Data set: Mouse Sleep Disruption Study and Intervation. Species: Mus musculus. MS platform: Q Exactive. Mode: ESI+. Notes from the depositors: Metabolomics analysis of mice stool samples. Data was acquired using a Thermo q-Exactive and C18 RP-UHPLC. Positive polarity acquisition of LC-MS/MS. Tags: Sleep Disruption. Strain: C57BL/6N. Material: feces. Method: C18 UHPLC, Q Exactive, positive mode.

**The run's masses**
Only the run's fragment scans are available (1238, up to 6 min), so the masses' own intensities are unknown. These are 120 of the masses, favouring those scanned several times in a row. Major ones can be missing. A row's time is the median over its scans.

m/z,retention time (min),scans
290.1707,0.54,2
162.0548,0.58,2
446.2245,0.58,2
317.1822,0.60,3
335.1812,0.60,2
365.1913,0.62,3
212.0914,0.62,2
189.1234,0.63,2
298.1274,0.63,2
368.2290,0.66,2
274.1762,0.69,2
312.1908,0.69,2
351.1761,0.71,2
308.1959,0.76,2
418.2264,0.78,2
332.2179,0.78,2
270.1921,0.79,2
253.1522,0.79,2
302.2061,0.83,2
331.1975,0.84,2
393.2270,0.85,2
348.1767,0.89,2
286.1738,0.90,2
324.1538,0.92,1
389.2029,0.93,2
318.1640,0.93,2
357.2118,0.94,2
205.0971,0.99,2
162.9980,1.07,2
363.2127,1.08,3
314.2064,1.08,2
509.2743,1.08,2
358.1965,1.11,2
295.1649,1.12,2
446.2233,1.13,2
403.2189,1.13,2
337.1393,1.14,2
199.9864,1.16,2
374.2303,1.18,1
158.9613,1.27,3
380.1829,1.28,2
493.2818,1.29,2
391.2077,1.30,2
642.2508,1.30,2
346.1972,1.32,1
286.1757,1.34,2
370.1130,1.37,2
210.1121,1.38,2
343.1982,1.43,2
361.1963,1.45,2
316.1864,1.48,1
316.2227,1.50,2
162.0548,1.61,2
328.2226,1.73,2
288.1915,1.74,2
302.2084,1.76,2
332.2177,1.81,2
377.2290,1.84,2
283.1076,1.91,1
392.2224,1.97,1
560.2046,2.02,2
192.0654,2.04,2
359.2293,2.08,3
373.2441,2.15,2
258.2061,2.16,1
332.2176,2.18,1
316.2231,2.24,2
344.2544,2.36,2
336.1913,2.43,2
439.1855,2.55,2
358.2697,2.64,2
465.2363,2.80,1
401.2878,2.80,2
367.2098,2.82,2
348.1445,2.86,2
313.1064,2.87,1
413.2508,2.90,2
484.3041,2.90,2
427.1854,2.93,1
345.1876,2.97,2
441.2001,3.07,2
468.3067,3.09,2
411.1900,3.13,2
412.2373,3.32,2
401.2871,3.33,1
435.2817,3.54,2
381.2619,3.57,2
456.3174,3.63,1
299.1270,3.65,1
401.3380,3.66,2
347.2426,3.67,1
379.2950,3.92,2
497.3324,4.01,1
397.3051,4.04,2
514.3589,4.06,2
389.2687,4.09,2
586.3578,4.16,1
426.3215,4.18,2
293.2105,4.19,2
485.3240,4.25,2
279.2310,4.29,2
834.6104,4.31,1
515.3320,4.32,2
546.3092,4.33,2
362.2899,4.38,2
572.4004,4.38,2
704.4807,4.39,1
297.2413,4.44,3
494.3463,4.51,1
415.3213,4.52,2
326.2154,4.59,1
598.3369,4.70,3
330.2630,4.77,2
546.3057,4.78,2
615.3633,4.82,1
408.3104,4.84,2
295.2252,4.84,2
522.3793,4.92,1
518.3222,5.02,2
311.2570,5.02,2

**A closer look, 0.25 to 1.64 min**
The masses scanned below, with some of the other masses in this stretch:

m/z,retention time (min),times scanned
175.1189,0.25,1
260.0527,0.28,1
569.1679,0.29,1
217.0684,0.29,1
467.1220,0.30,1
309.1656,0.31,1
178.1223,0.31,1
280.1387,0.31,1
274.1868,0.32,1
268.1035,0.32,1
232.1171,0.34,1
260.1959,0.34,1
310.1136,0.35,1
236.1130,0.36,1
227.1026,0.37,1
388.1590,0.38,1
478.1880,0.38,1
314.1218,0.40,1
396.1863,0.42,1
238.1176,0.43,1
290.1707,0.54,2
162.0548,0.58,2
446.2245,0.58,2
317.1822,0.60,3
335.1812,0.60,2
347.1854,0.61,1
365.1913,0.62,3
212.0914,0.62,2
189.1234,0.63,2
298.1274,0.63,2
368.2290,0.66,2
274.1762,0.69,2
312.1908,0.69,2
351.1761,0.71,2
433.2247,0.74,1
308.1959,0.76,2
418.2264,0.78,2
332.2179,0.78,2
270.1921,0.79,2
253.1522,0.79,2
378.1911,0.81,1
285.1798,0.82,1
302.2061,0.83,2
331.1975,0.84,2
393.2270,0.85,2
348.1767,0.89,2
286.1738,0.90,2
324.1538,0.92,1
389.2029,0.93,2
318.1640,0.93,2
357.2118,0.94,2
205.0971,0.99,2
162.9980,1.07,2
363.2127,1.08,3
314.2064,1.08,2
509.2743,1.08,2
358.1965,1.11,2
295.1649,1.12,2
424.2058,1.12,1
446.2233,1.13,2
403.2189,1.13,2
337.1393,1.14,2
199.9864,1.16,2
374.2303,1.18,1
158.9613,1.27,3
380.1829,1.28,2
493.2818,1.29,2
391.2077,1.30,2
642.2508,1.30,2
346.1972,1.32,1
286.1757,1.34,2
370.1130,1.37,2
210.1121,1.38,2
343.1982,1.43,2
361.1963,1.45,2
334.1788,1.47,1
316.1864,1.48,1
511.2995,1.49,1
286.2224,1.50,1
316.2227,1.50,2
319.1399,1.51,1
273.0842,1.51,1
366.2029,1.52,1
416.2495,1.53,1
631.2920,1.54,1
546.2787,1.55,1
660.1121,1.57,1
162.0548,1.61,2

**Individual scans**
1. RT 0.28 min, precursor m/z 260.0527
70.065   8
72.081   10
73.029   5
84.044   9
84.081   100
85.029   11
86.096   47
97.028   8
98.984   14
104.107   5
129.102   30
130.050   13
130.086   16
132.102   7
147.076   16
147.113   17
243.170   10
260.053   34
Tentative composition C6H15NO8P+. The call may need more than this one scan.
Possible structures for C6H14NO8P [M+H]+ (probability):
  glycero-3-phosphoserine, NC(COP(=O)(O)OCC(O)CO)C(=O)O 0.39
  something else 0.61

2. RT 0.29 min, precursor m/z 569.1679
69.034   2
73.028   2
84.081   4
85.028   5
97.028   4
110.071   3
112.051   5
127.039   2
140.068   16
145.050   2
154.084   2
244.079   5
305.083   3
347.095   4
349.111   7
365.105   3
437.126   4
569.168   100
Mass differences fit C5H8O4 to 437.126. Low-mass fragments fit 127.039 C6H7O3+, 97.028 C5H5O2+, 85.028 C4H5O2+, 84.081 C5H10N+, 73.028 C3H5O2+. Often a marker: 84.081 (lysine or pipecolate immonium); isomers are possible. Formula: undetermined. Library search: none.

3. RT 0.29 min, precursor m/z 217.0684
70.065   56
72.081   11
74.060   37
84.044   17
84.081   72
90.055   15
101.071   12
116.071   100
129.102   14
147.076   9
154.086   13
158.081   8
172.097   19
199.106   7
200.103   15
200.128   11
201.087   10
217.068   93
Low-mass fragments fit 147.076 C5H11N2O3+, 101.071 C4H9N2O+, 84.044 C4H6NO+, 74.060 C3H8NO+, 70.065 C4H8N+. Often a marker: 84.044 (glutamate or glutamine fragment), 70.065 (proline immonium); isomers are possible. Formula: undetermined. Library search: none.

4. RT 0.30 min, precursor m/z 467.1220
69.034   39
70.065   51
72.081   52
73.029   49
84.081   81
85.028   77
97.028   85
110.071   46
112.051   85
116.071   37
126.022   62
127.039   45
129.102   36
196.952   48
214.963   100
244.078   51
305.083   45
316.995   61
Low-mass fragments fit 85.028 C4H5O2+, 84.081 C5H10N+, 73.029 C3H5O2+, 72.081 C4H10N+, 70.065 C4H8N+. Often a marker: 84.081 (lysine or pipecolate immonium), 70.065 (proline immonium); isomers are possible. Candidate ion formulas, none certain: C19H23N4O8S+, score 0.23. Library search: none.

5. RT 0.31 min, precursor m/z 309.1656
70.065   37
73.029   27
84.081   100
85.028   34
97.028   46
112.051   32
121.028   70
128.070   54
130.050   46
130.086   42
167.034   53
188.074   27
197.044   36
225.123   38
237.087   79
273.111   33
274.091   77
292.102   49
Likely formula C12H24N2O7 ([M+H]+, ion C12H25N2O7+).
Possible structures for C12H24N2O7 [M+H]+ (probability):
  fructosyl-lysine, NC(CCCCNCC(=O)C(O)C(O)C(O)CO)C(=O)O 0.19
  something else 0.81

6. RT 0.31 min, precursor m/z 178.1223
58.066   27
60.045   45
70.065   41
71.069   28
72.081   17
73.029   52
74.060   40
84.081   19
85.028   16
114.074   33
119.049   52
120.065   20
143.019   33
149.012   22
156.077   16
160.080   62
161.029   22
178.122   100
Mass differences fit C3H9N to 119.049. Tentative composition C11H16NO+. Some main peaks are unassigned, so the spectrum may be mixed.

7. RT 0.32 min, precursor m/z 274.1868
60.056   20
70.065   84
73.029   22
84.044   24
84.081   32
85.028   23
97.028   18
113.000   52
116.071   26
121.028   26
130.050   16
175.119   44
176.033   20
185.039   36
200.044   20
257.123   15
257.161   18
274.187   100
Mass differences fit NH3 to 257.161. Tentative composition C11H24N5O3+. Class: Carboxylic acids and derivatives.

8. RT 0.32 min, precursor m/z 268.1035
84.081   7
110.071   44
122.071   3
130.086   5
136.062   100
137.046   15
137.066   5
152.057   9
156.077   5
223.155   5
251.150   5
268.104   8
Mass differences fit C5H8O4 to 136.062. Likely Adenosine, Nc1ncnc2c1ncn2C1OC(CO)C(O)C1O (C10H13N5O4, [M+H]+). Class: Purine nucleosides.
Possible structures for C10H13N5O4 [M+H]+ (probability):
  Adenosine, Nc1ncnc2c1ncn2C1OC(CO)C(O)C1O 0.87
  something else 0.13

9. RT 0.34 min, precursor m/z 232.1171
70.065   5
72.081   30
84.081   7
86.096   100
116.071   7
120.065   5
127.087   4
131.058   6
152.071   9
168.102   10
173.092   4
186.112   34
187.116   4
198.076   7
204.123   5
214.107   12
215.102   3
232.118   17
Mass differences fit H2O to 214.107, CH2O2 to 186.112. The ion is C10H18NO5+. Class: Carboxylic acids and derivatives. This scan alone may not settle the call.

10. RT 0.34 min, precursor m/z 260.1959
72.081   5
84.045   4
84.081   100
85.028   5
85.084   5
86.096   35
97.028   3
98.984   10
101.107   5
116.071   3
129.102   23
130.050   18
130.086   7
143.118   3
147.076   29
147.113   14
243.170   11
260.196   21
Mass differences fit NH3 to 243.170. Likely formula C12H25N3O3 ([M+H]+, ion C12H26N3O3+). Class: Carboxylic acids and derivatives.
Possible structures for C12H25N3O3 [M+H]+ (probability):
  Lysyl-Isoleucine, CCC(C)C(NC(=O)C(N)CCCCN)C(=O)O 0.09
  isoleucyl-lysine, CCC(C)C(N)C(=O)NC(CCCCN)C(=O)O 0.05
  H-Lys-Leu-OH, CC(C)CC(NC(=O)C(N)CCCCN)C(=O)O 0.05
  6-amino-2-(2-aminohexanoylamino)hexanoic acid, CCCCC(N)C(=O)NC(CCCCN)C(=O)O 0.03
  something else 0.78

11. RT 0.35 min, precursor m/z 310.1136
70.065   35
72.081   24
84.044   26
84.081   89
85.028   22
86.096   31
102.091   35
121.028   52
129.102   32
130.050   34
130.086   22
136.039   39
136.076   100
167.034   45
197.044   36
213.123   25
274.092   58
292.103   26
Mass differences fit H2O to 292.103, 2 H2O to 274.092, C6H12O6 to 130.050. [M+H]+ of C11H19NO9; a weak lead is N-acetylneuraminate, CC(=O)NC1C(O)CC(O)(C(=O)O)OC1C(O)C(O)CO or something close to it.
Possible structures for C11H19NO9 [M+H]+ (probability):
  N-acetylneuraminate, CC(=O)NC1C(O)CC(O)(C(=O)O)OC1C(O)C(O)CO 0.17
  Aceneuramic acid, CC(=O)NC(C(O)CC(=O)C(=O)O)C(O)C(O)C(O)CO 0.16
  CC(=O)NC1C(C(=O)O)OC(C(O)C(O)CO)C(O)C1O 0.06
  CC(=O)NC(C(O)C(O)CO)C1OC(O)(C(=O)O)CC1O 0.04
  CC(=O)NC1C(O)CC2(OC1C(O)C(O)CO)OC2(O)O 0.04
  something else 0.53

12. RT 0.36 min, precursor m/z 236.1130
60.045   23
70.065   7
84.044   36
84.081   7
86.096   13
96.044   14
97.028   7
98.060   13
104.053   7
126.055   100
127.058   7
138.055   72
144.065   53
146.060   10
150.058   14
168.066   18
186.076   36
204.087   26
Mass differences fit CH4O to 204.087. Likely Methyl 2-acetamido-2-deoxy-glucopyranoside, COC1OC(CO)C(O)C(O)C1NC(C)=O or a close isomer (C9H17NO6, [M+H]+). Class: Organooxygen compounds.
Possible structures for C9H17NO6 [M+H]+ (probability):
  Methyl 2-acetamido-2-deoxy-glucopyranoside, COC1OC(CO)C(O)C(O)C1NC(C)=O 0.29
  COC1OC(CO)C(O)C(NC(C)=O)C1O 0.04
  COC1OC(C(O)CO)C(O)C1NC(C)=O 0.03
  something else 0.64

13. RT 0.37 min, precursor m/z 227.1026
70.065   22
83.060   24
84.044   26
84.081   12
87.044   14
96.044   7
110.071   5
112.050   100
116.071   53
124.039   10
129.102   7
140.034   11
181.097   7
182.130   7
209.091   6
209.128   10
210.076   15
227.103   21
Mass differences fit NH3 to 210.076. Likely formula C10H14N2O4 ([M+H]+, ion C10H15N2O4+). Class: Carboxylic acids and derivatives.
Possible structures for C10H14N2O4 [M+H]+ (probability):
  PyroGlu-Pro, O=C1CCC(C(=O)N2CCCC2C(=O)O)N1 0.28
  something else 0.72

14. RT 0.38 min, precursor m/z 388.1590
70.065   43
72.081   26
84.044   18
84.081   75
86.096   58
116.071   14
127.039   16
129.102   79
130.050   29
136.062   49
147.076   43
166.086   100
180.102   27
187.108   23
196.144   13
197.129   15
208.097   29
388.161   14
Mass differences fit C6H12O6 to 208.097. Likely formula C17H25NO9 ([M+H]+, ion C17H26NO9+). This scan alone may not settle the call.

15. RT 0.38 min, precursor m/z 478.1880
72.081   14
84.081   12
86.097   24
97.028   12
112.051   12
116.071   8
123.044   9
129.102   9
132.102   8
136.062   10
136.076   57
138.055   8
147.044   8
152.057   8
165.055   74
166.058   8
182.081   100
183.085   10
Tentative composition C20H32NO12+.

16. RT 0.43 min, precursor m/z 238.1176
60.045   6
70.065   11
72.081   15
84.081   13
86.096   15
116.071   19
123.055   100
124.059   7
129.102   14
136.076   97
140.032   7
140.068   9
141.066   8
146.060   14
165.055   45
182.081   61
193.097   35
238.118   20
Likely formula C11H15N3O3 ([M+H]+, ion C11H16N3O3+). Class: Carboxylic acids and derivatives.
Possible structures for C11H15N3O3 [M+H]+ (probability):
  O=C(O)C1CCCN1C(=O)CCc1c[nH]cn1 (in silico) 0.18
  2-[(2-aminoacetyl)amino]-3-(4-hydroxyphenyl)propanamide, NCC(=O)NC(Cc1ccc(O)cc1)C(N)=O 0.03
  something else 0.79

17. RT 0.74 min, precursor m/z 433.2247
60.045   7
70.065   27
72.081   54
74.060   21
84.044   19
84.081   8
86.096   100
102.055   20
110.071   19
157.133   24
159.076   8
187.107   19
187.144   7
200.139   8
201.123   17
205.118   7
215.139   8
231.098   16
Low-mass fragments fit 102.055 C4H8NO2+, 86.096 C5H12N+, 74.060 C3H8NO+, 72.081 C4H10N+, 70.065 C4H8N+. Often a marker: 86.096 (leucine or isoleucine immonium), 70.065 (proline immonium); isomers are possible. Formula: undetermined. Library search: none.

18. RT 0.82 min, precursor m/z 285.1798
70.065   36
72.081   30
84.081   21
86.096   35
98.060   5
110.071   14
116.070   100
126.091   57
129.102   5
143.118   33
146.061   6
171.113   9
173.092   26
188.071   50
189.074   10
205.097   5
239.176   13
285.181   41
Likely formula C14H24N2O4 ([M+H]+, ion C14H25N2O4+).

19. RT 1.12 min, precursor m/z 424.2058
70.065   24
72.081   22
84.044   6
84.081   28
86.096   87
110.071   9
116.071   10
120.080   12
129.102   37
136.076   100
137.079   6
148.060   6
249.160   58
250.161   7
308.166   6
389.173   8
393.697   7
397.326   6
Likely formula C20H29N3O7 ([M+H]+, ion C20H30N3O7+). Class: Polypeptides.
Possible structures for C20H29N3O7 [M+H]+ (probability):
  Ile-Tyr-Glu, CCC(C)C(N)C(=O)NC(Cc1ccc(O)cc1)C(=O)NC(CCC(=O)O)C(=O)O 0.43
  Leu-Tyr-Glu, CC(C)CC(N)C(=O)NC(Cc1ccc(O)cc1)C(=O)NC(CCC(=O)O)C(=O)O 0.07
  something else 0.50

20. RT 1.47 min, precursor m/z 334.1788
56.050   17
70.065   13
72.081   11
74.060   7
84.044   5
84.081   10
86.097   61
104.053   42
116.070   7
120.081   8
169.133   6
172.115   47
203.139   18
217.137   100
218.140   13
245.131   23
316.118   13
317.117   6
[M+H]+ of C14H27N3O4S; a weak lead is Met-Leu-Ala, CSCCC(N)C(=O)NC(CC(C)C)C(=O)NC(C)C(=O)O or something close to it.
Possible structures for C14H27N3O4S [M+H]+ (probability):
  Met-Leu-Ala, CSCCC(N)C(=O)NC(CC(C)C)C(=O)NC(C)C(=O)O 0.14
  Met-Ile-Ala, CCC(C)C(NC(=O)C(N)CCSC)C(=O)NC(C)C(=O)O 0.09
  something else 0.77

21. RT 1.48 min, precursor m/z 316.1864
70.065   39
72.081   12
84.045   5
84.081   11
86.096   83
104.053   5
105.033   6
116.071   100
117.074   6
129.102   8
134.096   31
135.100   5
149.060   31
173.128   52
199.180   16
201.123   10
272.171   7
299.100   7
Likely formula C14H25N3O5 ([M+H]+, ion C14H26N3O5+). Class: Carboxylic acids and derivatives.
Possible structures for C14H25N3O5 [M+H]+ (probability):
  Ser-Ile-Pro, CCC(C)C(NC(=O)C(N)CO)C(=O)N1CCCC1C(=O)O 0.17
  Ser-Leu-Pro, CC(C)CC(NC(=O)C(N)CO)C(=O)N1CCCC1C(=O)O 0.05
  Ile-Ser-Pro, CCC(C)C(N)C(=O)NC(CO)C(=O)N1CCCC1C(=O)O 0.05
  something else 0.73

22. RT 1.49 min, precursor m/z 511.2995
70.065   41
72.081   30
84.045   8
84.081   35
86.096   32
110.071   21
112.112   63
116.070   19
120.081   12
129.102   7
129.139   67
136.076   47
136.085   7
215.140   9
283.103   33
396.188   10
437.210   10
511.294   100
Low-mass fragments fit 136.076 C8H10NO+, 129.139 C7H17N2+, 112.112 C7H14N+, 84.081 C5H10N+, 70.065 C4H8N+. Often a marker: 136.076 (tyrosine immonium), 84.081 (lysine or pipecolate immonium), 70.065 (proline immonium); isomers are possible. Formula: undetermined. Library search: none.

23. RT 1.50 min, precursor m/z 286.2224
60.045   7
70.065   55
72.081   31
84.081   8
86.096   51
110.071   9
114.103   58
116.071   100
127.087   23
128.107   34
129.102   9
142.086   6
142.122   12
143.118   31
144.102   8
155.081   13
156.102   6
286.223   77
Likely formula C13H27N5O2 ([M+H]+, ion C13H28N5O2+). Class: Carboxylic acids and derivatives.

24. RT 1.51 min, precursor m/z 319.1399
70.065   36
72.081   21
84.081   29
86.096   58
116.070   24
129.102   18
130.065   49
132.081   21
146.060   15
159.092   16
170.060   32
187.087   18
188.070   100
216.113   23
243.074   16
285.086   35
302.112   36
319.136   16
Mass differences fit NH3 to 302.112. Likely Asn-Trp, NC(=O)CC(N)C(=O)NC(Cc1c[nH]c2ccccc12)C(=O)O or a close isomer (C15H18N4O4, [M+H]+). Class: Carboxylic acids and derivatives.

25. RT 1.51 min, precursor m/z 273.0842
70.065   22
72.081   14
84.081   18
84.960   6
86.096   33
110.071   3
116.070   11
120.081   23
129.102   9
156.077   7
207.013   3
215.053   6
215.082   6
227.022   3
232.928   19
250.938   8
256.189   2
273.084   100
Tentative composition C12H14N2NaO4+. This ion alone may not settle the call.

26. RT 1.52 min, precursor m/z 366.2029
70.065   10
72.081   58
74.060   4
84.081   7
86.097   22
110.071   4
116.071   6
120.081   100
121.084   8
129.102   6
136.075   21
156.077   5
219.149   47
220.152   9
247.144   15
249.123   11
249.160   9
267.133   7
[M+H]+ of C18H27N3O5; a weak lead is Val-Phe-Thr, CC(C)C(N)C(=O)NC(Cc1ccccc1)C(=O)NC(C(=O)O)C(C)O or something close to it. Class: Polypeptides.

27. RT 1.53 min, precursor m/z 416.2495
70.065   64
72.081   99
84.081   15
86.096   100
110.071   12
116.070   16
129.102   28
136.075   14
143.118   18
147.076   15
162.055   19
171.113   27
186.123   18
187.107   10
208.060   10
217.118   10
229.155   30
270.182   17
Likely formula C18H33N5O6 ([M+H]+, ion C18H34N5O6+).

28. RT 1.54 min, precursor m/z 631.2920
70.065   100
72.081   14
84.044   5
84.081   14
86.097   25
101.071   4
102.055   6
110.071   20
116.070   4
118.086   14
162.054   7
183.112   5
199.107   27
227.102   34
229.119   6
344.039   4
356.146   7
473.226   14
Tentative composition C26H51N2O11S2+. This ion alone may not settle the call.

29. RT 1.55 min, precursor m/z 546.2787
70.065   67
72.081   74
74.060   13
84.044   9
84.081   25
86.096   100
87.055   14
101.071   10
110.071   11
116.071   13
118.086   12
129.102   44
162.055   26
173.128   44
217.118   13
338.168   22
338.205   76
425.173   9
Low-mass fragments fit 87.055 C3H7N2O+, 86.096 C5H12N+, 84.081 C5H10N+, 72.081 C4H10N+, 70.065 C4H8N+. Often a marker: 86.096 (leucine or isoleucine immonium), 84.081 (lysine or pipecolate immonium), 70.065 (proline immonium); isomers are possible. Formula: undetermined. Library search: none.

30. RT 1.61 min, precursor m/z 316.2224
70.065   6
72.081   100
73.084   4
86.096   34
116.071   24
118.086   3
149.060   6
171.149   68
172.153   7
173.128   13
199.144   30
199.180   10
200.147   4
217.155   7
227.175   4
Likely CC(C)C(N)C(=O)NC(C(=O)NC(C(=O)O)C(C)C)C(C)C or a close isomer (C15H29N3O4, [M+H]+). Class: Polypeptides.

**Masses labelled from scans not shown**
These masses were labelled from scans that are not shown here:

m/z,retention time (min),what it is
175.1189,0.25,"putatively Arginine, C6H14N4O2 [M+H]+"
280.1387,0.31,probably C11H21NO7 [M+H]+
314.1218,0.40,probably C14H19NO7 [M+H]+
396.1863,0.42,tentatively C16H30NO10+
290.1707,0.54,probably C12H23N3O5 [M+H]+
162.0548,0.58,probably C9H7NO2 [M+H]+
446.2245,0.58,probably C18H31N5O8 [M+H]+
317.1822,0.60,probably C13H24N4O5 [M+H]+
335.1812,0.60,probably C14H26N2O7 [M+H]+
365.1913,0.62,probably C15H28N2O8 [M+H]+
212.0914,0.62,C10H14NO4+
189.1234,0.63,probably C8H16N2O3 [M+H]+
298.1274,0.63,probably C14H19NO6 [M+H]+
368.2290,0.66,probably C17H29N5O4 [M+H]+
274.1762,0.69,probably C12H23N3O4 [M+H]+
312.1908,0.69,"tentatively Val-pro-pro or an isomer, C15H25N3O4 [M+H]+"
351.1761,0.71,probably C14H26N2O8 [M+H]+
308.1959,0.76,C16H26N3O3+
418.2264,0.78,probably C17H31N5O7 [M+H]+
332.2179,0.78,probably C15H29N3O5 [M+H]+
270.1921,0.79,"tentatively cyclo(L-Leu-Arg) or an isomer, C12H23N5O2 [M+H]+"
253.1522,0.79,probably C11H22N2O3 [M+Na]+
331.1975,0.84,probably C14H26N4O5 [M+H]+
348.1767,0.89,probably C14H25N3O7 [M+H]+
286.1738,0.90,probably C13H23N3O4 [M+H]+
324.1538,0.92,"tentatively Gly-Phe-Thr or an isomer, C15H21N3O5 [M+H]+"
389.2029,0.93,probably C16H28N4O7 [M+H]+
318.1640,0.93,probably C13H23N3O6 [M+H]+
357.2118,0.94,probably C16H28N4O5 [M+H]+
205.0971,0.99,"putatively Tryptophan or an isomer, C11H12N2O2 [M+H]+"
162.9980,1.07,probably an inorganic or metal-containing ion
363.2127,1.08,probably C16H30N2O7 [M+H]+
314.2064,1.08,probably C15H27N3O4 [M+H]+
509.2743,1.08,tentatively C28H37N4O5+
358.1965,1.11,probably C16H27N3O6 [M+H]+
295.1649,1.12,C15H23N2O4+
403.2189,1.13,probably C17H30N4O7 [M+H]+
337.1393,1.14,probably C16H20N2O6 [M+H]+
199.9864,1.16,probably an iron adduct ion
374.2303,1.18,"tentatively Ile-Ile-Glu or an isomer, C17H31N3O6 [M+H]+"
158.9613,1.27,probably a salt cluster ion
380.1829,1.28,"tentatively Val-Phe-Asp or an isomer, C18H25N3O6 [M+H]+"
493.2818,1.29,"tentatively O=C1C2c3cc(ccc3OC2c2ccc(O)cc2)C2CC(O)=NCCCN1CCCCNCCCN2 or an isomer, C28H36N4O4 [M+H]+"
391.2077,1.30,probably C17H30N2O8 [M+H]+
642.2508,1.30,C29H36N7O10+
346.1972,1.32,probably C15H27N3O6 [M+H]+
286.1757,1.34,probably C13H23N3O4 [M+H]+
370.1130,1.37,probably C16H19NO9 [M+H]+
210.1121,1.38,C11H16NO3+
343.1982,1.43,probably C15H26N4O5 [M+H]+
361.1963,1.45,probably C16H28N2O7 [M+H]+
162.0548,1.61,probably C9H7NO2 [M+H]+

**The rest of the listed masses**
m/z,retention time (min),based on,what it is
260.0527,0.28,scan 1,tentatively C6H15NO8P+
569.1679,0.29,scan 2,no label
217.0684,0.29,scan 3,no label
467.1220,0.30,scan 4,no label
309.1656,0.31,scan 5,probably C12H24N2O7 [M+H]+
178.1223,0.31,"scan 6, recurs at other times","tentatively C11H16NO+ (the spectrum may be mixed) (perhaps background, or a peak's tail)"
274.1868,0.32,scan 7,tentatively C11H24N5O3+
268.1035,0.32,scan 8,"likely Adenosine, C10H13N5O4 [M+H]+"
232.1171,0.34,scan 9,probably C10H18NO5+
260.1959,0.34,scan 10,probably C12H25N3O3 [M+H]+
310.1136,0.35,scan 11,"tentatively N-acetylneuraminate or an isomer, C11H19NO9 [M+H]+"
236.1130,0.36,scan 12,"likely Methyl 2-acetamido-2-deoxy-glucopyranoside or an isomer, C9H17NO6 [M+H]+"
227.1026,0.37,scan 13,probably C10H14N2O4 [M+H]+
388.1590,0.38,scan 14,probably C17H25NO9 [M+H]+
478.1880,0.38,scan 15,tentatively C20H32NO12+
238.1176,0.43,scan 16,probably C11H15N3O3 [M+H]+
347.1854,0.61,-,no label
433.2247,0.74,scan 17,no label
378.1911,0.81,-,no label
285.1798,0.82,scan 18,probably C14H24N2O4 [M+H]+
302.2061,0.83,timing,probably [M+NH4]+ of the molecule that gives 285.1798 (C14H24N2O4)
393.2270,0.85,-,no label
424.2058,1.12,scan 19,probably C20H29N3O7 [M+H]+
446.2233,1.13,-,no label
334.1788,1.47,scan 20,"tentatively Met-Leu-Ala or an isomer, C14H27N3O4S [M+H]+"
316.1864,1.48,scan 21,probably C14H25N3O5 [M+H]+
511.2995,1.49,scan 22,no label
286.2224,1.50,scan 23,probably C13H27N5O2 [M+H]+
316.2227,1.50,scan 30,"likely CC(C)C(N)C(=O)NC(C(=O)NC(C(=O)O)C(C)C)C(C)C or an isomer, C15H29N3O4 [M+H]+"
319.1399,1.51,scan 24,"likely Asn-Trp or an isomer, C15H18N4O4 [M+H]+"
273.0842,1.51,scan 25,tentatively C12H14N2NaO4+
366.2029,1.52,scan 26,"tentatively Val-Phe-Thr or an isomer, C18H27N3O5 [M+H]+"
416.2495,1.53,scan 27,probably C18H33N5O6 [M+H]+
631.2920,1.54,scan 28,tentatively C26H51N2O11S2+
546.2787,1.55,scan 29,no label
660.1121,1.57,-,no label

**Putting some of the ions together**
- At 0.82 min, 2 masses probably come from one molecule, C14H24N2O4: 285.1798 [M+H]+ and 302.2061 [M+NH4]+.